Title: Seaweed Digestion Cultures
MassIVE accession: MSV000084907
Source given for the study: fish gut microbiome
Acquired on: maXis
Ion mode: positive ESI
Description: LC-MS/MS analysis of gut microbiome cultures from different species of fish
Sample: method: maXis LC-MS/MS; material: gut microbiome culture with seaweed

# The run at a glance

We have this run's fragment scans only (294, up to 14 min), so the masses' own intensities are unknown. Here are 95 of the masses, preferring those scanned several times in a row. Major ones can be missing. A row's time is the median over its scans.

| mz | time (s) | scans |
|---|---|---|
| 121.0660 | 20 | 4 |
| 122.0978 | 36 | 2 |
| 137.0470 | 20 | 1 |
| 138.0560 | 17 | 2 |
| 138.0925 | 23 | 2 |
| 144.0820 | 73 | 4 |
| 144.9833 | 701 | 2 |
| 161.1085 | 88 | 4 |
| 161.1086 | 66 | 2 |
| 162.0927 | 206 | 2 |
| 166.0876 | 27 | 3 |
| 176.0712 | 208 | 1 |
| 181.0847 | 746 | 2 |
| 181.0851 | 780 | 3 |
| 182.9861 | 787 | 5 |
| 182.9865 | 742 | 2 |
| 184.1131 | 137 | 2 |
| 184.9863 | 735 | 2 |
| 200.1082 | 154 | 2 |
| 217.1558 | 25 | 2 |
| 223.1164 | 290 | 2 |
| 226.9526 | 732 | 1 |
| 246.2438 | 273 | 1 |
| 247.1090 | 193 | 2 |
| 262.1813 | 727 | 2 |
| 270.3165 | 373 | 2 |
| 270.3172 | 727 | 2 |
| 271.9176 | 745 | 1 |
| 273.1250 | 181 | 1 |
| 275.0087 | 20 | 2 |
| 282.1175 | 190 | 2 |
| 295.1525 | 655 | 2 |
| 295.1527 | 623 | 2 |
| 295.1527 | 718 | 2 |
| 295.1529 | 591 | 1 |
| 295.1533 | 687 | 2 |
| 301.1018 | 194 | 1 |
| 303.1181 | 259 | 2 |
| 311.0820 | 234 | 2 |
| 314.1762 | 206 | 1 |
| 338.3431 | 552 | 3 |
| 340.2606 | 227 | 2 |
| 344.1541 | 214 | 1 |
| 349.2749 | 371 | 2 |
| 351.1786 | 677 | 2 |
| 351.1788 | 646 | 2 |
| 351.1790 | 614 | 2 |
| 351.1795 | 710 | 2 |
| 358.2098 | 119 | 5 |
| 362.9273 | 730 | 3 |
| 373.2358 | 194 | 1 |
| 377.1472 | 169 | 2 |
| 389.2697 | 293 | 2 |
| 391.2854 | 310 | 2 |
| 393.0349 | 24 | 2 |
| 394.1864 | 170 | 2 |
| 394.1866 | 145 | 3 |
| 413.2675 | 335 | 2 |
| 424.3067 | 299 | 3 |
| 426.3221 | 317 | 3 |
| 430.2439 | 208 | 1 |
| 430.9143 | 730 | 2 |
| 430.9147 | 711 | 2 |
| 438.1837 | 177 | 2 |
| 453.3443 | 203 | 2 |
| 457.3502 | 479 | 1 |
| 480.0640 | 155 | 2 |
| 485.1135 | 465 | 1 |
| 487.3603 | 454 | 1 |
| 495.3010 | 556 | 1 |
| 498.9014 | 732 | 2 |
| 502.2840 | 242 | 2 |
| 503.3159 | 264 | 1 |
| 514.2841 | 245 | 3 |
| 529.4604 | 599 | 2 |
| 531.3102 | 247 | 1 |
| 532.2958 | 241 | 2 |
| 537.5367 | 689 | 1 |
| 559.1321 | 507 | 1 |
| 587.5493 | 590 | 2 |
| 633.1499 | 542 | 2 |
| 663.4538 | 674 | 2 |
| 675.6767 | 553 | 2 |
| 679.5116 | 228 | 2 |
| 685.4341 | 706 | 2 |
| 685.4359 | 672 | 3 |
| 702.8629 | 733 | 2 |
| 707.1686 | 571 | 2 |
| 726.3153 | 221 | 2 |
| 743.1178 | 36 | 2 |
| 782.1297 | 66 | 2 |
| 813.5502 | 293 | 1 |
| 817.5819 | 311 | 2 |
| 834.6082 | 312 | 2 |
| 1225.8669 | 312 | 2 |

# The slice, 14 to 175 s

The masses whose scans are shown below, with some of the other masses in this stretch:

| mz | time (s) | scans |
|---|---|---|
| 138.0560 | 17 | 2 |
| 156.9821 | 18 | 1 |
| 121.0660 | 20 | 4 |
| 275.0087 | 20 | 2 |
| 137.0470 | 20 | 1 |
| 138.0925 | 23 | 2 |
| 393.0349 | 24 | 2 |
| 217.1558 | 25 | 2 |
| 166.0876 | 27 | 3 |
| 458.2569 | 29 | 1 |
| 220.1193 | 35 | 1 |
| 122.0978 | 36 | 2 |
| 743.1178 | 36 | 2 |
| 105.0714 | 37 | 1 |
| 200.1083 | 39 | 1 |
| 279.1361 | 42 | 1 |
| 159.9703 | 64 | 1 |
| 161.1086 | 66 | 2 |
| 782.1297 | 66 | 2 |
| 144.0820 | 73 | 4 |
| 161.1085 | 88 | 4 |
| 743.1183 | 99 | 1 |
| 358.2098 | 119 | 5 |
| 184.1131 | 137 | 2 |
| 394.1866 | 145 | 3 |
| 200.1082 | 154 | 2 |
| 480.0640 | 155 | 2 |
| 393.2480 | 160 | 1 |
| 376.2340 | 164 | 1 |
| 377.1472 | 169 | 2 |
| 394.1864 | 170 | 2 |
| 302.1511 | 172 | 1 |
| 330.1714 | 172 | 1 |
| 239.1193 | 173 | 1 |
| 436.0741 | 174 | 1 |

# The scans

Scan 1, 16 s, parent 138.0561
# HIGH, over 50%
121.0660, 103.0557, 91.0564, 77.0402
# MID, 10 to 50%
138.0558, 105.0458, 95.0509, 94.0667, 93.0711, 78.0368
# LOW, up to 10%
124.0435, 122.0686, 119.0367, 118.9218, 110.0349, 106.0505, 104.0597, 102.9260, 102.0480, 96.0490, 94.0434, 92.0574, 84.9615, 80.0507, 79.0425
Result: Composition C7H8NO2+; not identified further. This scan alone may not settle the call. Much of the strong signal is not assigned to this ion.

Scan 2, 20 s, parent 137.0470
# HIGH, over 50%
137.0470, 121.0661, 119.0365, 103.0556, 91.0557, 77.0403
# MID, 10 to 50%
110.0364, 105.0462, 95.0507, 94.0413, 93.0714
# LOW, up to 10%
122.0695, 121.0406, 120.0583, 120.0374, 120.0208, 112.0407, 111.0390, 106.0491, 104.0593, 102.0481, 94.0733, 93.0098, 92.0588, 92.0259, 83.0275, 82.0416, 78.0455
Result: [M+H]+ of C5H4N4O, probably Hypoxanthine, Oc1ncnc2nc[nH]c12. Much of the strong signal is not assigned to this ion.

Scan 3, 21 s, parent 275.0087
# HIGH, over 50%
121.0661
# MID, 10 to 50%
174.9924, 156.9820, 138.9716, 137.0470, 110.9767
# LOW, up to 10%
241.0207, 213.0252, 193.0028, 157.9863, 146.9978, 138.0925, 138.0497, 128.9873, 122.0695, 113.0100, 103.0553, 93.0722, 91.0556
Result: Reads as metal adduct ion. This scan alone may not settle the call. Estimated probability 0.81.

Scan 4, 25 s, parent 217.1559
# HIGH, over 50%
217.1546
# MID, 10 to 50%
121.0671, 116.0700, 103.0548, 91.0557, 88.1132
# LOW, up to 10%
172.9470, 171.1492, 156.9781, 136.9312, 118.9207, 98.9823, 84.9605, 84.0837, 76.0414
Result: Ion formula probably C10H21N2O3+. The call may need more than this one scan. Estimated probability 0.59.
Peak assignments:
  76.0414 = C2H6NO2+
  88.1132 = C5H14N+
  91.0557 = C7H7+
  103.0548 = C8H7+
  116.0700 = C5H10NO2+
  121.0671 = C8H9O+
  171.1492 = C9H19N2O+ loss of CH2O2
  217.1546 = C10H21N2O3+ precursor

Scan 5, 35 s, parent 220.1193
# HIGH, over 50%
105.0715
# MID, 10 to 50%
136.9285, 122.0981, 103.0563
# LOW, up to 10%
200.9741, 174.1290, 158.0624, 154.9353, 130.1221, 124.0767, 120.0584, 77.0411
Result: By mass alone: 122.0981 C8H12N+. Formula candidates: C9H18NO5+, score 0.41. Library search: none.

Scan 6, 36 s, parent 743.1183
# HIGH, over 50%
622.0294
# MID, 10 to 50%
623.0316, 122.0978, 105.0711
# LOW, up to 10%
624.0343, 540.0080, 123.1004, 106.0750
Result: By mass alone: 122.0978 C8H12N+, 105.0711 C8H9+. No confident formula. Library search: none.

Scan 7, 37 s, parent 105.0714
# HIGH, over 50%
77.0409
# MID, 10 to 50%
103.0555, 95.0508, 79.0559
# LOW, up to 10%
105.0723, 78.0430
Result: Losses from the precursor: C2H4 to 77.0409. By mass alone: 103.0555 C8H7+, 79.0559 C6H7+. Formula candidates: C8H9+, score 0.48. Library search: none.

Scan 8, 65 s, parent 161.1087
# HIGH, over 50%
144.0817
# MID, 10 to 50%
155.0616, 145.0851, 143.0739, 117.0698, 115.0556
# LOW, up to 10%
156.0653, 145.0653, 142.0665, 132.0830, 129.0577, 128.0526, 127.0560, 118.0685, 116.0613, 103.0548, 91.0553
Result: [M+H]+ of C10H12N2, probably Tryptamine, NCCc1c[nH]c2ccccc12. Estimated probability 0.83. Likely class: Indoles and derivatives.
Peak assignments:
  115.0556 = C9H7+ loss of CH6N2
  117.0698 = C9H9+ loss of CH4N2
  144.0817 = C10H10N+ loss of NH3
Candidates for C10H12N2 [M+H]+, with the chance of each:
  Tryptamine, NCCc1c[nH]c2ccccc12 0.83
  not listed 0.17

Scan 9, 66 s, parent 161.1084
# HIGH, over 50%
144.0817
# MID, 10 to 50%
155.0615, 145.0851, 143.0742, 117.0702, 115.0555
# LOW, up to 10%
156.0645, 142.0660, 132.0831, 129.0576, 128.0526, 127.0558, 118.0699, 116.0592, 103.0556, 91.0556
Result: [M+H]+ of C10H12N2, probably Tryptamine, NCCc1c[nH]c2ccccc12. Estimated probability 0.83. Likely class: Indoles and derivatives.
Peak assignments:
  91.0556 = C7H7+ loss of C3H6N2
  115.0555 = C9H7+ loss of CH6N2
  117.0702 = C9H9+ loss of CH4N2
  144.0817 = C10H10N+ loss of NH3
Candidates for C10H12N2 [M+H]+, with the chance of each:
  Tryptamine, NCCc1c[nH]c2ccccc12 0.83
  not listed 0.17

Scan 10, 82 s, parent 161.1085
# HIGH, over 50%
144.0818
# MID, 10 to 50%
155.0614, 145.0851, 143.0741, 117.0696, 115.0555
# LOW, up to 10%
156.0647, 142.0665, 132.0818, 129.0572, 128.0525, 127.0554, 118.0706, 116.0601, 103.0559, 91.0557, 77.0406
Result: [M+H]+ of C10H12N2, probably Tryptamine, NCCc1c[nH]c2ccccc12. Estimated probability 0.83. Likely class: Indoles and derivatives.
Peak assignments:
  91.0557 = C7H7+ loss of C3H6N2
  115.0555 = C9H7+ loss of CH6N2
  117.0696 = C9H9+ loss of CH4N2
  144.0818 = C10H10N+ loss of NH3
Candidates for C10H12N2 [M+H]+, with the chance of each:
  Tryptamine, NCCc1c[nH]c2ccccc12 0.83
  not listed 0.17

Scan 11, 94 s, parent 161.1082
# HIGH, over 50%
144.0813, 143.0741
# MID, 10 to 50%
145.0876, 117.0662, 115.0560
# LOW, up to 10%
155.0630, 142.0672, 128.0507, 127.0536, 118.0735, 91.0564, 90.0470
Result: [M+H]+ of C10H12N2, probably Tryptamine, NCCc1c[nH]c2ccccc12. Estimated probability 0.83. Likely class: Indoles and derivatives.
Peak assignments:
  91.0564 = C7H7+ loss of C3H6N2
  115.0560 = C9H7+ loss of CH6N2
  144.0813 = C10H10N+ loss of NH3
Candidates for C10H12N2 [M+H]+, with the chance of each:
  Tryptamine, NCCc1c[nH]c2ccccc12 0.83
  not listed 0.17

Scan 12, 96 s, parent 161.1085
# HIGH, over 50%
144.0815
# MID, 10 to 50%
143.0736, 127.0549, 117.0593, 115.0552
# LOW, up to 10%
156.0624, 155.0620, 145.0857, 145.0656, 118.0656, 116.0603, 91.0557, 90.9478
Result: [M+H]+ of C10H12N2, probably Tryptamine, NCCc1c[nH]c2ccccc12. Estimated probability 0.81. Likely class: Indoles and derivatives.
Peak assignments:
  91.0557 = C7H7+ loss of C3H6N2
  115.0552 = C9H7+ loss of CH6N2
  144.0815 = C10H10N+ loss of NH3
Candidates for C10H12N2 [M+H]+, with the chance of each:
  Tryptamine, NCCc1c[nH]c2ccccc12 0.81
  not listed 0.19

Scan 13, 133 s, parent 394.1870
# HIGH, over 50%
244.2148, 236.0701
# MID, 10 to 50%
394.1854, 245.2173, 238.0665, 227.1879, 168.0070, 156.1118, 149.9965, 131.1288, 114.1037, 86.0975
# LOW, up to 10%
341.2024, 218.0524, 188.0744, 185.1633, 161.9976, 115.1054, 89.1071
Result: By mass alone: 131.1288 C5H15N4+, 89.1071 C4H13N2+, 86.0975 C5H12N+. No confident formula. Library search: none.

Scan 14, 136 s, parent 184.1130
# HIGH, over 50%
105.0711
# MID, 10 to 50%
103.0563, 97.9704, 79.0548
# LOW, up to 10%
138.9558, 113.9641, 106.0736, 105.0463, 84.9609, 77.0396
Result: Formula candidates: C13H14N+, score 0.85. If right, neutral C13H13N, [M+H]+. Assuming C13H14N+: peaks explained: 105.0711 C8H9+, 103.0563 C8H7+, 79.0548 C6H7+, 77.0396 C6H5+. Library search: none.

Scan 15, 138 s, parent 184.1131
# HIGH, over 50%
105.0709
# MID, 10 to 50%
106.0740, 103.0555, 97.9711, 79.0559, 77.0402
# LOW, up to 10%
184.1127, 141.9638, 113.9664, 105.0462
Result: Formula candidates: C13H14N+, score 0.89. If right, neutral C13H13N, [M+H]+. Assuming C13H14N+: assigned ions: 105.0709 C8H9+, 103.0555 C8H7+, 79.0559 C6H7+, 77.0402 C6H5+. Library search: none.

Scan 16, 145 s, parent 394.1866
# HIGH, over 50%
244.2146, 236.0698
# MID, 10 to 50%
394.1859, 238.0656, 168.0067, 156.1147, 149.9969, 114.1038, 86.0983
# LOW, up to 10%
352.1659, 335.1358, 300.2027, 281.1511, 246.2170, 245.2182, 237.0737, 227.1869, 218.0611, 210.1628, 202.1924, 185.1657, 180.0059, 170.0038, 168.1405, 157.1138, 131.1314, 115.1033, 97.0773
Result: By mass alone: 131.1314 C5H15N4+, 86.0983 C5H12N+. Often a marker: 86.0983 (leucine or isoleucine immonium); isomers are possible. No confident formula. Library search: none.

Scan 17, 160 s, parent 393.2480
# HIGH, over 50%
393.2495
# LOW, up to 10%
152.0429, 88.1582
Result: [M+Na]+ of C18H34N4O4, probably N'-[6-[(6-amino-6-oxohexanoyl)amino]hexyl]hexanediamide, NC(=O)CCCCC(=O)NCCCCCCNC(=O)CCCCC(N)=O. Another ion of the same compound would help confirm this. Estimated probability 0.70.
Peak assignments:
  152.0429 = C4H7N3NaO2+
  393.2495 = C18H34N4NaO4+ precursor

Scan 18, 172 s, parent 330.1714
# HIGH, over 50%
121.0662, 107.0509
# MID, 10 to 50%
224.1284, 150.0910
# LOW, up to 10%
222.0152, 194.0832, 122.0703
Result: Ion C19H24NO4+, likely [M+H]+ of C19H23NO4; structure open. Estimated probability 0.79.
Peak assignments:
  107.0509 = C7H7O+
  121.0662 = C8H9O+
  150.0910 = C9H12NO+
  194.0832 = C10H12NO3+
  224.1284 = C12H18NO3+

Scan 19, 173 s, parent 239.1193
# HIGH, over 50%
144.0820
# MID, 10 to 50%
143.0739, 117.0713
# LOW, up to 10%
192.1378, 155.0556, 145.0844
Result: Formula candidates: C15H15N2O+, score 0.85; C12H19N2OS+, score 0.13. If right, neutral C15H14N2O, [M+H]+. Assuming C15H15N2O+: fragments: 144.0820 C10H10N+, 117.0713 C9H9+. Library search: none.

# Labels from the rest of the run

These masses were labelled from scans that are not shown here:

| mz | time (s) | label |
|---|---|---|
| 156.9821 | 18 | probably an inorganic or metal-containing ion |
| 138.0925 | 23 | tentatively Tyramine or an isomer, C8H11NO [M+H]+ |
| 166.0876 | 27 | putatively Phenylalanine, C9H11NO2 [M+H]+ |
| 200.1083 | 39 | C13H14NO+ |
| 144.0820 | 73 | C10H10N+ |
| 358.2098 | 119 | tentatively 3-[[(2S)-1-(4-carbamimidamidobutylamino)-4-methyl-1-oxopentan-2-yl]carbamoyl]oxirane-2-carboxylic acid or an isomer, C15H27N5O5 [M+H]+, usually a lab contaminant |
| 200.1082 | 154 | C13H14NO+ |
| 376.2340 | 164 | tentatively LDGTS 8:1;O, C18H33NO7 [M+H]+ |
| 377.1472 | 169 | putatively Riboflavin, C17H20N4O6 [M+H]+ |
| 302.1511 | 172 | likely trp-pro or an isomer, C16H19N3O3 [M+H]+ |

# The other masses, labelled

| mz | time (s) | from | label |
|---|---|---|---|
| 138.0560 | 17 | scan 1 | probably C7H8NO2+ (the spectrum may be mixed) |
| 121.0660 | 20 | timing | probably [M+H-NH3]+ of the molecule that gives 138.0925 (tentatively Tyramine or an isomer) |
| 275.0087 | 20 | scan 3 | probably a metal adduct ion |
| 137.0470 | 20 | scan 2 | likely Hypoxanthine, C5H4N4O [M+H]+ (the spectrum may be mixed) |
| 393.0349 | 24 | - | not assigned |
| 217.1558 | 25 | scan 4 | tentatively C10H21N2O3+ |
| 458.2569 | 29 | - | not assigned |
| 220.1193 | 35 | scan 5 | not assigned |
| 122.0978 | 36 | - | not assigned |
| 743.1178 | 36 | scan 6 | not assigned |
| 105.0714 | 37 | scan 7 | not assigned |
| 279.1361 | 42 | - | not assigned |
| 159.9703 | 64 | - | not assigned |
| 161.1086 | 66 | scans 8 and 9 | likely Tryptamine, C10H12N2 [M+H]+ |
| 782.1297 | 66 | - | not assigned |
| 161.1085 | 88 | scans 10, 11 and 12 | likely Tryptamine, C10H12N2 [M+H]+ |
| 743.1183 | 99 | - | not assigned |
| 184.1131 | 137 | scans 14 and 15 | not assigned |
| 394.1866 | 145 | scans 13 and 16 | not assigned |
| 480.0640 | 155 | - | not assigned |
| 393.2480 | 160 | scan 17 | likely N'-[6-[(6-amino-6-oxohexanoyl)amino]hexyl]hexanediamide, C18H34N4O4 [M+Na]+, usually a lab contaminant |
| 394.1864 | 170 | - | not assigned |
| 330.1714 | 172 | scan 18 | probably C19H23NO4 [M+H]+ |
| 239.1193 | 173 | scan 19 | not assigned |
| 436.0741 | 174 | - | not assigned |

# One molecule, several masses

- At 23 s, 2 masses probably come from one molecule, tentatively Tyramine or an isomer (C8H11NO): 138.0925 [M+H]+ and 121.0660 [M+H-NH3]+.